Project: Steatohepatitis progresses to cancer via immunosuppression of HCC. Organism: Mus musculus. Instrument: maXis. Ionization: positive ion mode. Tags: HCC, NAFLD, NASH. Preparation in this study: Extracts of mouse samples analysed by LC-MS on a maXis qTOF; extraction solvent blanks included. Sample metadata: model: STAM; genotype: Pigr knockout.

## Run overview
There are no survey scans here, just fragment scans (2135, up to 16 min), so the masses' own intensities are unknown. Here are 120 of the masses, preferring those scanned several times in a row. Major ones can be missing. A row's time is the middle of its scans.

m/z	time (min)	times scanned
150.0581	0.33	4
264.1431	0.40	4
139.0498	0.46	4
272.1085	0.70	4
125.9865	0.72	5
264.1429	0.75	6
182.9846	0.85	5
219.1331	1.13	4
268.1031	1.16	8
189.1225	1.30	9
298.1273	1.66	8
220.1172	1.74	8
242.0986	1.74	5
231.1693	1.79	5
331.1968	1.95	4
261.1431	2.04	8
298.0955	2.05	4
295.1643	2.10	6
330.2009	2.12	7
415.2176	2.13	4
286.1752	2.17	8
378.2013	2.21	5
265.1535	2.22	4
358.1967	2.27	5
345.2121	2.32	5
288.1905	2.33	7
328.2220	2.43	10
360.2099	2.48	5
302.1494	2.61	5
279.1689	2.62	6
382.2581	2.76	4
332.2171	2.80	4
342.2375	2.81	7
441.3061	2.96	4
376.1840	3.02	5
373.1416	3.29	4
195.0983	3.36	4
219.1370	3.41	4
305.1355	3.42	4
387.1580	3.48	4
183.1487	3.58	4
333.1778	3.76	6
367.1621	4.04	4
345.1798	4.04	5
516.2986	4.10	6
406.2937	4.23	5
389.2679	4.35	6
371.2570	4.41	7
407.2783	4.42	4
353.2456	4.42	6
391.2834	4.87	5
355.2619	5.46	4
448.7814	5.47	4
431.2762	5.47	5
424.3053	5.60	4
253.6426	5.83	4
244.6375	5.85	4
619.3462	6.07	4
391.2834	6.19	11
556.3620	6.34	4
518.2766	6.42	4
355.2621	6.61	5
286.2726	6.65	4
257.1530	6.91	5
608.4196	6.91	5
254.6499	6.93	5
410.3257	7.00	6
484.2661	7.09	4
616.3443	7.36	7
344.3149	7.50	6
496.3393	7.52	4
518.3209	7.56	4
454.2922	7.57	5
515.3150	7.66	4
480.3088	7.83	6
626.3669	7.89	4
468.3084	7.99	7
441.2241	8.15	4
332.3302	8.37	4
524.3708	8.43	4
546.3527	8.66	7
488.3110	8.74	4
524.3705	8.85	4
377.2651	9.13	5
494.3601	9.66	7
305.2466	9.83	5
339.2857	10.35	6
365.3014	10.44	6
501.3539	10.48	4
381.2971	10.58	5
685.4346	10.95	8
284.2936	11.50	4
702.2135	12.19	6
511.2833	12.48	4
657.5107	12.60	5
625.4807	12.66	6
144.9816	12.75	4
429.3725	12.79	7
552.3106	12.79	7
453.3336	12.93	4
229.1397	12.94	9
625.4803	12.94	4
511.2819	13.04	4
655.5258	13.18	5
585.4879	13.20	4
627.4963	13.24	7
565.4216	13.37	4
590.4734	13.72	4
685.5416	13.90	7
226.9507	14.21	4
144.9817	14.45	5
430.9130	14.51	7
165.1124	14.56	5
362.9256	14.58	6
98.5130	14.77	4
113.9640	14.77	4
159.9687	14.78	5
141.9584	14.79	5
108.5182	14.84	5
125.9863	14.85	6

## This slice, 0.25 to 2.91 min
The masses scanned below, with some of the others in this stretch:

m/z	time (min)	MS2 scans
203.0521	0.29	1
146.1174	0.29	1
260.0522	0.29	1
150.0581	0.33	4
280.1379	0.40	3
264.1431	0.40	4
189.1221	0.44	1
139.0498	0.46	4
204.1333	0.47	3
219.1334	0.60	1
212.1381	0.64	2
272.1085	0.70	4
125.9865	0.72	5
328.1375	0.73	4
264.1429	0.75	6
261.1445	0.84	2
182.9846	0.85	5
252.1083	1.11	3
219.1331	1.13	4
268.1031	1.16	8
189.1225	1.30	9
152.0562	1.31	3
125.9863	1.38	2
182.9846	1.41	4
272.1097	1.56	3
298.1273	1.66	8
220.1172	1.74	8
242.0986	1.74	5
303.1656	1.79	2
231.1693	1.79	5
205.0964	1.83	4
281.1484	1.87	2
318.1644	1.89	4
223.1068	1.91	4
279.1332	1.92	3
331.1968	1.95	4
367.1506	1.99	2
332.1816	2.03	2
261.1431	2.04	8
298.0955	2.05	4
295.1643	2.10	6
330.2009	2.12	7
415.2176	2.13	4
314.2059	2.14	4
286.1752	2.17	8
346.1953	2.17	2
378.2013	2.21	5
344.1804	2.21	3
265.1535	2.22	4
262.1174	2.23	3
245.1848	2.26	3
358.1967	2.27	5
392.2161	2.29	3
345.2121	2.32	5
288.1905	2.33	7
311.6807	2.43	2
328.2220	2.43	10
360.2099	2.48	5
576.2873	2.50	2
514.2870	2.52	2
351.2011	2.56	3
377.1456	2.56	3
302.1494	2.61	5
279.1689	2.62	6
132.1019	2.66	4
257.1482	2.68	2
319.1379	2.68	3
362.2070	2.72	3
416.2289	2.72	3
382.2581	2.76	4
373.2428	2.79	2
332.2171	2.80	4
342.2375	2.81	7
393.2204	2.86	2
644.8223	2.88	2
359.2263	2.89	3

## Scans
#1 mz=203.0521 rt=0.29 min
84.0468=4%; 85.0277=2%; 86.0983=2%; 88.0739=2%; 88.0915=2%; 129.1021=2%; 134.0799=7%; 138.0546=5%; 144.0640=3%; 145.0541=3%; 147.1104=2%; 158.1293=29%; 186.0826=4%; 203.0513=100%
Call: Best ion formula, uncertain: C6H12NaO6+. The call may need more than this one scan.

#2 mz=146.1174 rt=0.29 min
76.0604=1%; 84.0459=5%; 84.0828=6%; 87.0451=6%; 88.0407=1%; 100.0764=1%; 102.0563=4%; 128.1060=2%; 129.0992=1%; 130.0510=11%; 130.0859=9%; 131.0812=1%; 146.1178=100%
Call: Ion formula C7H16NO2+; adduct and structure open. A better scan would help confirm this.

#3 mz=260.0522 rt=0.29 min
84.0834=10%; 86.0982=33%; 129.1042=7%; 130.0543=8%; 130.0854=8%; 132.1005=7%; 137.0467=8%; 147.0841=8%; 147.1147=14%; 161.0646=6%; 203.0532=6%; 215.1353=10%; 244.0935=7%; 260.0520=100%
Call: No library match. Formula: undetermined.

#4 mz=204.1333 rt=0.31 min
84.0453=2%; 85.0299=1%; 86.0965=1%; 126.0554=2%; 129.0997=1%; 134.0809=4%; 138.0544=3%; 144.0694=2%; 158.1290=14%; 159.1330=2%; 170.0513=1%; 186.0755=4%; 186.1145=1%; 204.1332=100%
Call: Best ion formula, uncertain: C8H18N3O3+.
Peak assignments:
204.1332 precursor
158.1290 C7H16N3O+ loss of CH2O2
134.0809 C5H12NO3+ loss of C3H6N2
126.0554 C6H8NO2+
86.0965 C5H12N+ loss of C3H6N2O3
84.0453 C4H6NO+ loss of C4H12N2O2

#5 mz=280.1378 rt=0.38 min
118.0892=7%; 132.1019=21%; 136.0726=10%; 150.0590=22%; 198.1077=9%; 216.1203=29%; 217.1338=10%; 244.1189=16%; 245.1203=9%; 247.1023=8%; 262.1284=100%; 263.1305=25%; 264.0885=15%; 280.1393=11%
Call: Likely formula C11H21NO7 ([M+H]+, ion C11H22NO7+). A better scan would help confirm this.
Structure candidates for C11H21NO7 [M+H]+, most likely first:
N-(1-Deoxy-1-fructosyl)valine, CC(C)C(NCC1(O)OC(CO)C(O)C1O)C(=O)O 6%
CC(C)C(NC(C=O)C(O)C(O)C(O)CO)C(=O)O 5%
N-(1-deoxy-fructopyranos-1-yl)-valine betaine, CC(C)C(NCC1(O)OCC(O)C(O)C1O)C(=O)O 3%
none of these 86%
Peak assignments:
280.1393 precursor
262.1284 C11H20NO6+ loss of H2O
244.1189 C11H18NO5+ loss of 2 H2O
132.1019 C6H14NO2+ loss of C5H8O5

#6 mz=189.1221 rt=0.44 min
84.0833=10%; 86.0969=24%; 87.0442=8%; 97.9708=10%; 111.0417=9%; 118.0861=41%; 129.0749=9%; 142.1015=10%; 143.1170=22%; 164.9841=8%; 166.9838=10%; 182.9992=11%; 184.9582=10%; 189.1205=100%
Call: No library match. Formula candidates: C8H17N2O3+, score 0.53. If right, neutral C8H16N2O3, [M+H]+. Under C8H17N2O3+: peaks explained: 143.1170 C7H15N2O+, 118.0861 C5H12NO2+, 87.0442 C4H7O2+, 86.0969 C5H12N+. Neutral losses: CH2O2 to 143.1170.

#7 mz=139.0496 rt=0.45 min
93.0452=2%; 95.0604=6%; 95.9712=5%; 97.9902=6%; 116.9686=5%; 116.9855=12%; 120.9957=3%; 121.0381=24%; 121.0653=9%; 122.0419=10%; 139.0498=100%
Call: Likely formula C6H6N2O2 ([M+H]+, ion C6H7N2O2+).

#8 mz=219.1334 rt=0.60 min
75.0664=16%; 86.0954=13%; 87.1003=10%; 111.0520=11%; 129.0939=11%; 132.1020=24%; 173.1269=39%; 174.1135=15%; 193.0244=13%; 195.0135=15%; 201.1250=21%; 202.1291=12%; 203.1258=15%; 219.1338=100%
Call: Likely formula C9H18N2O4 ([M+H]+, ion C9H19N2O4+).

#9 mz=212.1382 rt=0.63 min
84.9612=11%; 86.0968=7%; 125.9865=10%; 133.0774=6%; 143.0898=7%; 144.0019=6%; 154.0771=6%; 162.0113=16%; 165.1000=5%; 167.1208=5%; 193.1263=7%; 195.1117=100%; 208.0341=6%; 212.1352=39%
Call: Ion formula C10H18N3O2+; adduct and structure open. A better scan would help confirm this.

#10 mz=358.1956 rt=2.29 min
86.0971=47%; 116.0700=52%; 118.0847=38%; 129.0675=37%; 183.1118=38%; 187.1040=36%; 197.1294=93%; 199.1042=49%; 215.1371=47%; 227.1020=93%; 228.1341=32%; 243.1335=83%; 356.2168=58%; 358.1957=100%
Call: Best ion formula, uncertain: C16H28N3O6+.
Structure candidates for C16H27N3O6 [M+H]+, most likely first:
Glu-Ile-Pro, CCC(C)C(NC(=O)C(N)CCC(=O)O)C(=O)N1CCCC1C(=O)O 7%
CCC(C)C(NC(=O)CCC(N)C(=O)N1CCCC1C(=O)O)C(=O)O (in silico) 4%
none of these 89%
Peak assignments:
358.1957 precursor
243.1335 C11H19N2O4+ loss of C5H9NO2
228.1341 C10H18N3O3+ loss of C6H10O3
227.1020 C10H15N2O4+ loss of C6H13NO2
197.1294 C10H17N2O2+ loss of C6H11NO4
183.1118 C9H15N2O2+ loss of C7H13NO4
116.0700 C5H10NO2+
86.0971 C5H12N+

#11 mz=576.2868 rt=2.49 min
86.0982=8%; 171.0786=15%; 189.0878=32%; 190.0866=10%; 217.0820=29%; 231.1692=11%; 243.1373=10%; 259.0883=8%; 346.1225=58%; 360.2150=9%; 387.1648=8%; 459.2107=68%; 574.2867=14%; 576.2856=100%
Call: Likely formula C24H41N5O11 ([M+H]+, ion C24H42N5O11+). A better scan would help confirm this.
Peak assignments:
576.2856 precursor
459.2107 C19H31N4O9+ loss of C5H11NO2
387.1648 C18H27O9+ loss of C6H15N5O2
243.1373 C16H19O2+
217.0820 C8H13N2O5+
190.0866 C11H12NO2+
189.0878 C7H13N2O4+
171.0786 C10H9N3+•

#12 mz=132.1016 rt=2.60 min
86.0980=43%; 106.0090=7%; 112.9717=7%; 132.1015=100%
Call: Ion formula C6H14NO2+; adduct and structure open. A better scan would help confirm this.

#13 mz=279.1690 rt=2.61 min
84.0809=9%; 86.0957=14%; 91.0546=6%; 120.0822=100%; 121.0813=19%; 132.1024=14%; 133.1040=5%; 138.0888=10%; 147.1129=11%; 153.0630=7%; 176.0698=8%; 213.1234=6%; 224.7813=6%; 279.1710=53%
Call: Likely formula C15H22N2O3 ([M+H]+, ion C15H23N2O3+).

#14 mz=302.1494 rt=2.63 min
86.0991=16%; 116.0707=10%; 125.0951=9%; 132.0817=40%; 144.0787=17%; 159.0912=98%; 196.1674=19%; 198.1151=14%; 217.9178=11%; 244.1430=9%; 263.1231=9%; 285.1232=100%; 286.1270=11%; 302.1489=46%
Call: Likely trp-pro, NC(Cc1c[nH]c2ccccc12)C(=O)N1CCCC1C(=O)O or a close isomer (C16H19N3O3, [M+H]+). Class: Carboxylic acids and derivatives.
Peak assignments:
302.1489 precursor
285.1232 C16H17N2O3+ loss of NH3
198.1151 C13H14N2+•
159.0912 C10H11N2+ loss of C6H9NO3
132.0817 C9H10N+ loss of C7H10N2O3
116.0707 C5H10NO2+ loss of C11H10N2O

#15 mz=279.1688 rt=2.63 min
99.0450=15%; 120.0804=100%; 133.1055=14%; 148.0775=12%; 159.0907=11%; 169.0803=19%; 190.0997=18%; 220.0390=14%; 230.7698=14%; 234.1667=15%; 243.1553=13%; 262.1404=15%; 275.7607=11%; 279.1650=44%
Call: Best ion formula, uncertain: C15H23N2O3+.

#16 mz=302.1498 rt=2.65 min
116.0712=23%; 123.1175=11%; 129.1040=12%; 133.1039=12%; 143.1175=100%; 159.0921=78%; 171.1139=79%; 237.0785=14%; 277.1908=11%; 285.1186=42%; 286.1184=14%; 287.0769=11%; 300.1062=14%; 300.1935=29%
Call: Likely trp-pro, NC(Cc1c[nH]c2ccccc12)C(=O)N1CCCC1C(=O)O or a close isomer (C16H19N3O3, [M+H]+). A better scan would help confirm this.
Peak assignments:
286.1184 C15H16N3O3+ loss of CH4
237.0785 C15H11NO2+•
171.1139 C8H15N2O2+ loss of C8H5NO
159.0921 C10H11N2+ loss of C6H9NO3
143.1175 C7H15N2O+ loss of C9H5NO2
123.1175 C9H15+ loss of C7H5N3O3
116.0712 C5H10NO2+ loss of C11H10N2O

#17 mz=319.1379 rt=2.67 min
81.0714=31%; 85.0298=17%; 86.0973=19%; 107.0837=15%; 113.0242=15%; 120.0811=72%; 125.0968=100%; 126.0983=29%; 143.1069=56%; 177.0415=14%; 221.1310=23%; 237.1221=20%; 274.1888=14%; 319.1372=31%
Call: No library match. Formula: undetermined. Neutral losses: C6H8O6 to 143.1069. Low-mass fragments fit 125.0968 C8H13O+, 120.0811 C8H10N+, 113.0242 C5H5O3+, 86.0973 C5H12N+.

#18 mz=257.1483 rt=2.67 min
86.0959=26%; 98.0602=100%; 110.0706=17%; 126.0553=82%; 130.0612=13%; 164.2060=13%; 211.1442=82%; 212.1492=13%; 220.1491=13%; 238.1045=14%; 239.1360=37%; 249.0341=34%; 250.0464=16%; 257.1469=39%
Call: Likely formula C12H20N2O4 ([M+H]+, ion C12H21N2O4+). Class: Carboxylic acids and derivatives.
Peak assignments:
257.1469 precursor
211.1442 C11H19N2O2+ loss of CH2O2
126.0553 C6H8NO2+ loss of C6H13NO2
98.0602 C5H8NO+ loss of C7H13NO3
86.0959 C5H12N+ loss of C7H9NO4

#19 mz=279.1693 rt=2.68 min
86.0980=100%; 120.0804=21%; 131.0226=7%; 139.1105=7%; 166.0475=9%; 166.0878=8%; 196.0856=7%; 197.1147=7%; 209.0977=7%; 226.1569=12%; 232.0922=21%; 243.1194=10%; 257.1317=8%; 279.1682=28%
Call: Ion formula C15H23N2O3+; adduct and structure open. A better scan would help confirm this.

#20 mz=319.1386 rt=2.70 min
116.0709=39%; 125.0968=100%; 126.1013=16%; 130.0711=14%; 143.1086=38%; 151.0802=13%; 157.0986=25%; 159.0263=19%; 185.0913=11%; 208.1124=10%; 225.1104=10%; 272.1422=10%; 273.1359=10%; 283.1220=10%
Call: Best ion formula, uncertain: C14H23O8+. Some main peaks are unassigned, so the spectrum may be mixed.

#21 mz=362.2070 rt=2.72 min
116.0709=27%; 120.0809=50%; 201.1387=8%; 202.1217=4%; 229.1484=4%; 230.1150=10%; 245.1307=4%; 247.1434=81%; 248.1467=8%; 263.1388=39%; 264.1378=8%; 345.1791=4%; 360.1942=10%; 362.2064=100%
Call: [M+H]+ of C19H27N3O4; a weak lead is Val-Phe-Pro, CC(C)C(N)C(=O)NC(Cc1ccccc1)C(=O)N1CCCC1C(=O)O or something close to it. Class: Carboxylic acids and derivatives.
Peak assignments:
362.2064 precursor
345.1791 C19H25N2O4+ loss of NH3
264.1378 C18H18NO+
263.1388 C14H19N2O3+ loss of C5H9NO
247.1434 C14H19N2O2+ loss of C5H9NO2
230.1150 C9H16N3O4+ loss of C10H12
202.1217 C13H16NO+ loss of C6H12N2O3
201.1387 C13H17N2+ loss of C6H11NO4
120.0809 C8H10N+
116.0709 C5H10NO2+

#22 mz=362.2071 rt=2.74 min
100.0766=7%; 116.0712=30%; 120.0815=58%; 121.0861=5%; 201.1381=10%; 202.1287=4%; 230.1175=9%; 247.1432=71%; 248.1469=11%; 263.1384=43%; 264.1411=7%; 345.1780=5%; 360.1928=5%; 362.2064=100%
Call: [M+H]+ of C19H27N3O4; a weak lead is Val-Phe-Pro, CC(C)C(N)C(=O)NC(Cc1ccccc1)C(=O)N1CCCC1C(=O)O or something close to it. Class: Carboxylic acids and derivatives.
Peak assignments:
362.2064 precursor
263.1384 C14H19N2O3+ loss of C5H9NO
247.1432 C14H19N2O2+ loss of C5H9NO2
230.1175 C14H16NO2+ loss of C5H12N2O2
201.1381 C13H17N2+ loss of C6H11NO4
120.0815 C8H10N+
116.0712 C5H10NO2+
100.0766 C5H10NO+

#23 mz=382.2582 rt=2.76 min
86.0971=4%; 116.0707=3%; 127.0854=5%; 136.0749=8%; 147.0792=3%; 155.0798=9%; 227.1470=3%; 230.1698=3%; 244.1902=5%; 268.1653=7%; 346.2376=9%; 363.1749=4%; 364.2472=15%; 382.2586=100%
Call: Ion formula C21H36NO5+; adduct and structure open.

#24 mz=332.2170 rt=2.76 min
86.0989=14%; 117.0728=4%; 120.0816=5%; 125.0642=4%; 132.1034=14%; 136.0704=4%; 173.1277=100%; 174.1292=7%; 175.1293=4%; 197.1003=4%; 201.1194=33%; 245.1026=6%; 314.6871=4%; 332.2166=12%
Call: Best ion formula, uncertain: C15H30N3O5+. A better scan would help confirm this.
Structure candidates for C15H29N3O5 [M+H]+, most likely first:
Ser-Leu-Leu, CC(C)CC(NC(=O)C(CC(C)C)NC(=O)C(N)CO)C(=O)O 13%
Ser-Ile-Ile, CCC(C)C(NC(=O)C(NC(=O)C(N)CO)C(C)CC)C(=O)O 8%
Ser-Ile-Leu, CCC(C)C(NC(=O)C(N)CO)C(=O)NC(CC(C)C)C(=O)O 7%
Thr-Val-Leu, CC(C)CC(NC(=O)C(NC(=O)C(N)C(C)O)C(C)C)C(=O)O 6%
Ser-Leu-Ile, CCC(C)C(NC(=O)C(CC(C)C)NC(=O)C(N)CO)C(=O)O 5%
none of these 61%
Peak assignments:
332.2166 precursor
173.1277 C8H17N2O2+ loss of C7H13NO3
120.0816 C8H10N+

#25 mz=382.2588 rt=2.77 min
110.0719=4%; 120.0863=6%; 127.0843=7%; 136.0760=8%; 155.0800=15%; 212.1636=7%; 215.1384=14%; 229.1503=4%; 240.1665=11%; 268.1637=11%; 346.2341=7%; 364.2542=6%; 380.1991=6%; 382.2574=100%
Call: Ion formula C21H36NO5+; adduct and structure open. A better scan would help confirm this.

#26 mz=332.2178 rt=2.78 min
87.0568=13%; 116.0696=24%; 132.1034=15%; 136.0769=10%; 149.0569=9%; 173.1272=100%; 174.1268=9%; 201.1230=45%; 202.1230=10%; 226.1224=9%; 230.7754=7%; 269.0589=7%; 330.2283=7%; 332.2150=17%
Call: Best ion formula, uncertain: C15H30N3O5+. A better scan would help confirm this.

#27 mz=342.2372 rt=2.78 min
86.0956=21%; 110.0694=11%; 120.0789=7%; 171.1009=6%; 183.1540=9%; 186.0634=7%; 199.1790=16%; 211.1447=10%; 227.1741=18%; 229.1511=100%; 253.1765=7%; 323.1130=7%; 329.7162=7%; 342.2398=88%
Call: Ion formula C17H32N3O4+; adduct and structure open.

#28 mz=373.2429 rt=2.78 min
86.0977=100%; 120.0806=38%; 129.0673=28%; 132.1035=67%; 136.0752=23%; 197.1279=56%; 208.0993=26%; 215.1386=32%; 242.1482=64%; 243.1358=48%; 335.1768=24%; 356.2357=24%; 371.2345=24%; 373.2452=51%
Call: Ion formula C17H33N4O5+; adduct and structure open. A better scan would help confirm this.

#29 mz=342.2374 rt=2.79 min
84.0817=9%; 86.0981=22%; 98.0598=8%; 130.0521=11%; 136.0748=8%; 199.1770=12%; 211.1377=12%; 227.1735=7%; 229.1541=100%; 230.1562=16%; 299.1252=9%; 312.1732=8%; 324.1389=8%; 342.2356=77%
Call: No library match. Formula: undetermined. Low-mass fragments fit 84.0817 C5H10N+.

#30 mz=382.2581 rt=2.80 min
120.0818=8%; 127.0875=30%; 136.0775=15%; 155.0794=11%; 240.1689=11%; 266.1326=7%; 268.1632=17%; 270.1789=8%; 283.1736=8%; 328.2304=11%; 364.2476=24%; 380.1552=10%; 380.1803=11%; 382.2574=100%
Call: Best ion formula, uncertain: C21H36NO5+.

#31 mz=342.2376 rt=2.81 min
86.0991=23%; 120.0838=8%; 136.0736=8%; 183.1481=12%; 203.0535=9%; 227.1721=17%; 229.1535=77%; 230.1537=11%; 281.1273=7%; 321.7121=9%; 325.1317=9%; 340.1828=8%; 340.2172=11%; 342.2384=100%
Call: [M+H]+ of C17H31N3O4; a weak lead is diprotin A, CCC(C)C(N)C(=O)N1CCCC1C(=O)NC(C(=O)O)C(C)CC or something close to it.

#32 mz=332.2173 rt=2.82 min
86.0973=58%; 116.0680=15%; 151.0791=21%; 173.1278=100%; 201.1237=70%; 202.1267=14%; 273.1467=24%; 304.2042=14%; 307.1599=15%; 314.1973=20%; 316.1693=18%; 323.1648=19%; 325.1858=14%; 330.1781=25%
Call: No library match. Formula: undetermined. Low-mass fragments fit 86.0973 C5H12N+.

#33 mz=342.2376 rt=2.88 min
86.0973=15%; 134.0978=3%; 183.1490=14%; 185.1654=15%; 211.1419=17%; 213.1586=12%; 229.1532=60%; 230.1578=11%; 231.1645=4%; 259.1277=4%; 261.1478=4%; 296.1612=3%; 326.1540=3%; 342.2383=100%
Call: Ion formula C17H32N3O4+; adduct and structure open. A better scan would help confirm this.

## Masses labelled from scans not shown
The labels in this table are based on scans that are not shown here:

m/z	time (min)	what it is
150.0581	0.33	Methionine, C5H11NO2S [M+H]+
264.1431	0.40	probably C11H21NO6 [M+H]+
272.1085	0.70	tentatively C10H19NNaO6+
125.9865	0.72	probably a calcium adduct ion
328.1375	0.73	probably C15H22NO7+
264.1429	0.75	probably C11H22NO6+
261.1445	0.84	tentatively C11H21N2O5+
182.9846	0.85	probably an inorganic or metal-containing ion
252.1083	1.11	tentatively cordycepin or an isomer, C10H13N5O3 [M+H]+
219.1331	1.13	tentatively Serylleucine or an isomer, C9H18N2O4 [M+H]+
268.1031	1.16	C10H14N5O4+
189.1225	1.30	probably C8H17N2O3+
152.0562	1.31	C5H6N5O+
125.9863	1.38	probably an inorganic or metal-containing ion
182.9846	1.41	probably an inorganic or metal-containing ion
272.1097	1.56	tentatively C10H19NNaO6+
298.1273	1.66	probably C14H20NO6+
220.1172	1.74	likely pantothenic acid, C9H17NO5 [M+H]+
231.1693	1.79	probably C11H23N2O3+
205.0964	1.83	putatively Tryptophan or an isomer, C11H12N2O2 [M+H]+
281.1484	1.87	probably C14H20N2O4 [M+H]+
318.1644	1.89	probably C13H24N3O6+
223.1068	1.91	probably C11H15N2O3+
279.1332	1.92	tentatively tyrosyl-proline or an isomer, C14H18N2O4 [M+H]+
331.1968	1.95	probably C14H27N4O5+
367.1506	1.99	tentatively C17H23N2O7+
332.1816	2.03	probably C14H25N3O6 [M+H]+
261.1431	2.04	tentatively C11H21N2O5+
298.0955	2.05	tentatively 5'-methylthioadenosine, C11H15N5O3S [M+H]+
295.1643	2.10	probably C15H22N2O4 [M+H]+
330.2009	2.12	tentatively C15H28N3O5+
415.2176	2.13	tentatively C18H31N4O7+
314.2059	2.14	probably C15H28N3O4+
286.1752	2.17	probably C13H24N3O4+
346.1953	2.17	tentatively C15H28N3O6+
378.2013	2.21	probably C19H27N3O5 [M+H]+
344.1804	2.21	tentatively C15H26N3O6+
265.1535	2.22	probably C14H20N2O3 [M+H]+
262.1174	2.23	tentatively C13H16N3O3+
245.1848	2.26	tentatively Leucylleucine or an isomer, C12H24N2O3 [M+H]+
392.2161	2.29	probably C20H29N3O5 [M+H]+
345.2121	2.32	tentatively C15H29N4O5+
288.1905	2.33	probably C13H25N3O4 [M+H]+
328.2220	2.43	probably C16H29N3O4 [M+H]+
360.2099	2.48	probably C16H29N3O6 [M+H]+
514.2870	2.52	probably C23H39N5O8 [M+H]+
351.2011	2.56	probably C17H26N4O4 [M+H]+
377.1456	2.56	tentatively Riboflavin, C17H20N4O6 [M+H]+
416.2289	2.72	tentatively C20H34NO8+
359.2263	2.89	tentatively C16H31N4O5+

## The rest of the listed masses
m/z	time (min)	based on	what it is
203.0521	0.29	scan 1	tentatively C6H12NaO6+
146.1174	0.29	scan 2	probably C7H16NO2+
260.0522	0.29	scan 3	unknown
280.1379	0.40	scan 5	probably C11H21NO7 [M+H]+
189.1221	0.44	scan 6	unknown
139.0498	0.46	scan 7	probably C6H6N2O2 [M+H]+
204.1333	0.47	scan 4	tentatively C8H18N3O3+
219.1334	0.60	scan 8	probably C9H18N2O4 [M+H]+
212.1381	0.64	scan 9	probably C10H18N3O2+
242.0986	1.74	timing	probably [M+Na]+ of the molecule that gives 220.1172 (likely pantothenic acid)
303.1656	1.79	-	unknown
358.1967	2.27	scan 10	tentatively C16H28N3O6+
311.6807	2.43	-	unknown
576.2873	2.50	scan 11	probably C24H41N5O11 [M+H]+
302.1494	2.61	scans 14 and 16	likely trp-pro or an isomer, C16H19N3O3 [M+H]+
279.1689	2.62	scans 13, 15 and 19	probably C15H22N2O3 [M+H]+
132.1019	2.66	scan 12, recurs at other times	probably C6H14NO2+ (perhaps background, or a peak's tail)
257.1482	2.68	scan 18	probably C12H20N2O4 [M+H]+
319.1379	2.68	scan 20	tentatively C14H23O8+ (the spectrum may be mixed)
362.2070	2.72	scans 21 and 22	tentatively Val-Phe-Pro or an isomer, C19H27N3O4 [M+H]+
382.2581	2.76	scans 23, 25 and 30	probably C21H36NO5+
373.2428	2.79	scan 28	probably C17H33N4O5+
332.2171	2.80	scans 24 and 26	tentatively C15H30N3O5+
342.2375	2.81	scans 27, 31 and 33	tentatively diprotin A or an isomer, C17H31N3O4 [M+H]+
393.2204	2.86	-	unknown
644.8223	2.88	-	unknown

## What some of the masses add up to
- At 1.74 min, 2 masses probably come from one molecule, likely pantothenic acid (C9H17NO5): 220.1172 [M+H]+ and 242.0986 [M+Na]+.